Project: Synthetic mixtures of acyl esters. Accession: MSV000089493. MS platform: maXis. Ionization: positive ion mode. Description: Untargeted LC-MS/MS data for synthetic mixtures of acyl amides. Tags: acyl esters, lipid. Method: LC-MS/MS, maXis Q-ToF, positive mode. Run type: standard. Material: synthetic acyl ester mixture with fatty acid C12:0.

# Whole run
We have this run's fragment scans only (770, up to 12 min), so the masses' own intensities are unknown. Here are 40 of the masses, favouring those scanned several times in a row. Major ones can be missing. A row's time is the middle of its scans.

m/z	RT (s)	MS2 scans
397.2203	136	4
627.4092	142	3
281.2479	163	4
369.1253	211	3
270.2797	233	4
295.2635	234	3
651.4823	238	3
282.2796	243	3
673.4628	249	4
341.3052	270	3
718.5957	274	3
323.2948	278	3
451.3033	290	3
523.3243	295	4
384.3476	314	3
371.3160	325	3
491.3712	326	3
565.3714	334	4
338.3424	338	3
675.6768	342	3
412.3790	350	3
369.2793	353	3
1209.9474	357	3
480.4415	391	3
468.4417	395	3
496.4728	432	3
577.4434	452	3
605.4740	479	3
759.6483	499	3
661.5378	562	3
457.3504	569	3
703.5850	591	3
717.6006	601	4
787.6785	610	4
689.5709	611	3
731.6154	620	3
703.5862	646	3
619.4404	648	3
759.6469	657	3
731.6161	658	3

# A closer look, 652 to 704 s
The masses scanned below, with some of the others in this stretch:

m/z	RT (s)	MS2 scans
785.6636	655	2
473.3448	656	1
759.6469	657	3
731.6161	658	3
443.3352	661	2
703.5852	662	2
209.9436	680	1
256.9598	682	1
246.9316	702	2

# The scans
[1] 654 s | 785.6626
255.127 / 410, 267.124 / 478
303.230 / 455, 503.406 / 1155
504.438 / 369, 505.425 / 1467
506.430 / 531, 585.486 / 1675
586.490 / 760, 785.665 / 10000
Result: Tentative composition C48H90NaO6+. This scan alone may not settle the call.
Annotated peaks: m/z 267.124 C14H19O5+; m/z 303.230 C18H32NaO2+; m/z 503.406 C30H56NaO4+; m/z 505.425 C32H57O4+; m/z 585.486 C36H66NaO4+; m/z 785.665 C48H90NaO6+ precursor

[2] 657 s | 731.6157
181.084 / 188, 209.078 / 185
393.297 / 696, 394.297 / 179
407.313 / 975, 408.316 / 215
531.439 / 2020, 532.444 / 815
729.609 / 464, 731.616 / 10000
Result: Ion C44H84NaO6+, likely [M+Na]+ of C44H84O6; structure open. Likely class: Glycerolipids.
Annotated peaks: m/z 181.084 C8H14NaO3+; m/z 209.078 C9H14NaO4+; m/z 393.297 C22H42NaO4+; m/z 407.313 C23H44NaO4+; m/z 531.439 C32H60NaO4+; m/z 731.616 C44H84NaO6+ precursor

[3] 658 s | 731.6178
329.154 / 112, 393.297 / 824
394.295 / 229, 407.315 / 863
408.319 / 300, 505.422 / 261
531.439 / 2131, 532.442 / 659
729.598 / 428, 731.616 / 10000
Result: Ion C44H84NaO6+, likely [M+Na]+ of C44H84O6; structure open. Likely class: Glycerolipids.
Annotated peaks: m/z 393.297 C22H42NaO4+; m/z 407.315 C25H43O4+; m/z 505.422 C30H58NaO4+; m/z 531.439 C32H60NaO4+; m/z 731.616 C44H84NaO6+ precursor

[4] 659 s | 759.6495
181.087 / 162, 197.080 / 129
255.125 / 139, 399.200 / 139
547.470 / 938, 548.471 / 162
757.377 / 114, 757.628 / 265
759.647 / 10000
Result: Tentative composition C46H88NaO6+.

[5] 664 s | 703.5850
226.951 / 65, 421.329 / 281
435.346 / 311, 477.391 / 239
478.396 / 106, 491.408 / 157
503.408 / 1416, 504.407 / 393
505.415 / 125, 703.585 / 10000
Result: Ion C42H80NaO6+, likely [M+Na]+ of C42H80O6; structure open. Likely class: Glycerolipids.
Annotated peaks: m/z 421.329 C24H46NaO4+; m/z 477.391 C28H54NaO4+; m/z 491.408 C29H56NaO4+; m/z 503.408 C30H56NaO4+; m/z 703.585 C42H80NaO6+ precursor
Candidates for C42H80O6 [M+Na]+, with the chance of each: 2,2-bis(dodecanoyloxymethyl)butyl dodecanoate, CCCCCCCCCCCC(=O)OCC(CC)(COC(=O)CCCCCCCCCCC)COC(=O)CCCCCCCCCCC: 0.14; something else: 0.86

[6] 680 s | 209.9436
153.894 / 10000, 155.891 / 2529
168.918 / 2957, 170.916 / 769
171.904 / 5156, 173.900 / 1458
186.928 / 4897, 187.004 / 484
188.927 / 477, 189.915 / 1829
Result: Likely inorganic or metal-containing ion.

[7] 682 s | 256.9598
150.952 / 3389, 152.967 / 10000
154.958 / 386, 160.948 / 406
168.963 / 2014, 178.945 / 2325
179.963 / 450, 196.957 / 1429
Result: Likely inorganic or metal-containing ion.

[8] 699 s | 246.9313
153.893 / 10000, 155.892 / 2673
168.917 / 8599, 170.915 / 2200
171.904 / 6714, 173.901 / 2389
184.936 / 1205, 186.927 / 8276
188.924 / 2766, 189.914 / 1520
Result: Likely inorganic or metal-containing ion.

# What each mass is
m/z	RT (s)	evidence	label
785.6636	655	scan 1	tentatively C48H90NaO6+
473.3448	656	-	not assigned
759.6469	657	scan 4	tentatively C46H88NaO6+
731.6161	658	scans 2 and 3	probably C44H84O6 [M+Na]+
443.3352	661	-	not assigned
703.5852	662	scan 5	probably C42H80O6 [M+Na]+
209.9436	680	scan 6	probably an inorganic or metal-containing ion
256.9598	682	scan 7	probably an inorganic or metal-containing ion
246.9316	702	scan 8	probably an inorganic or metal-containing ion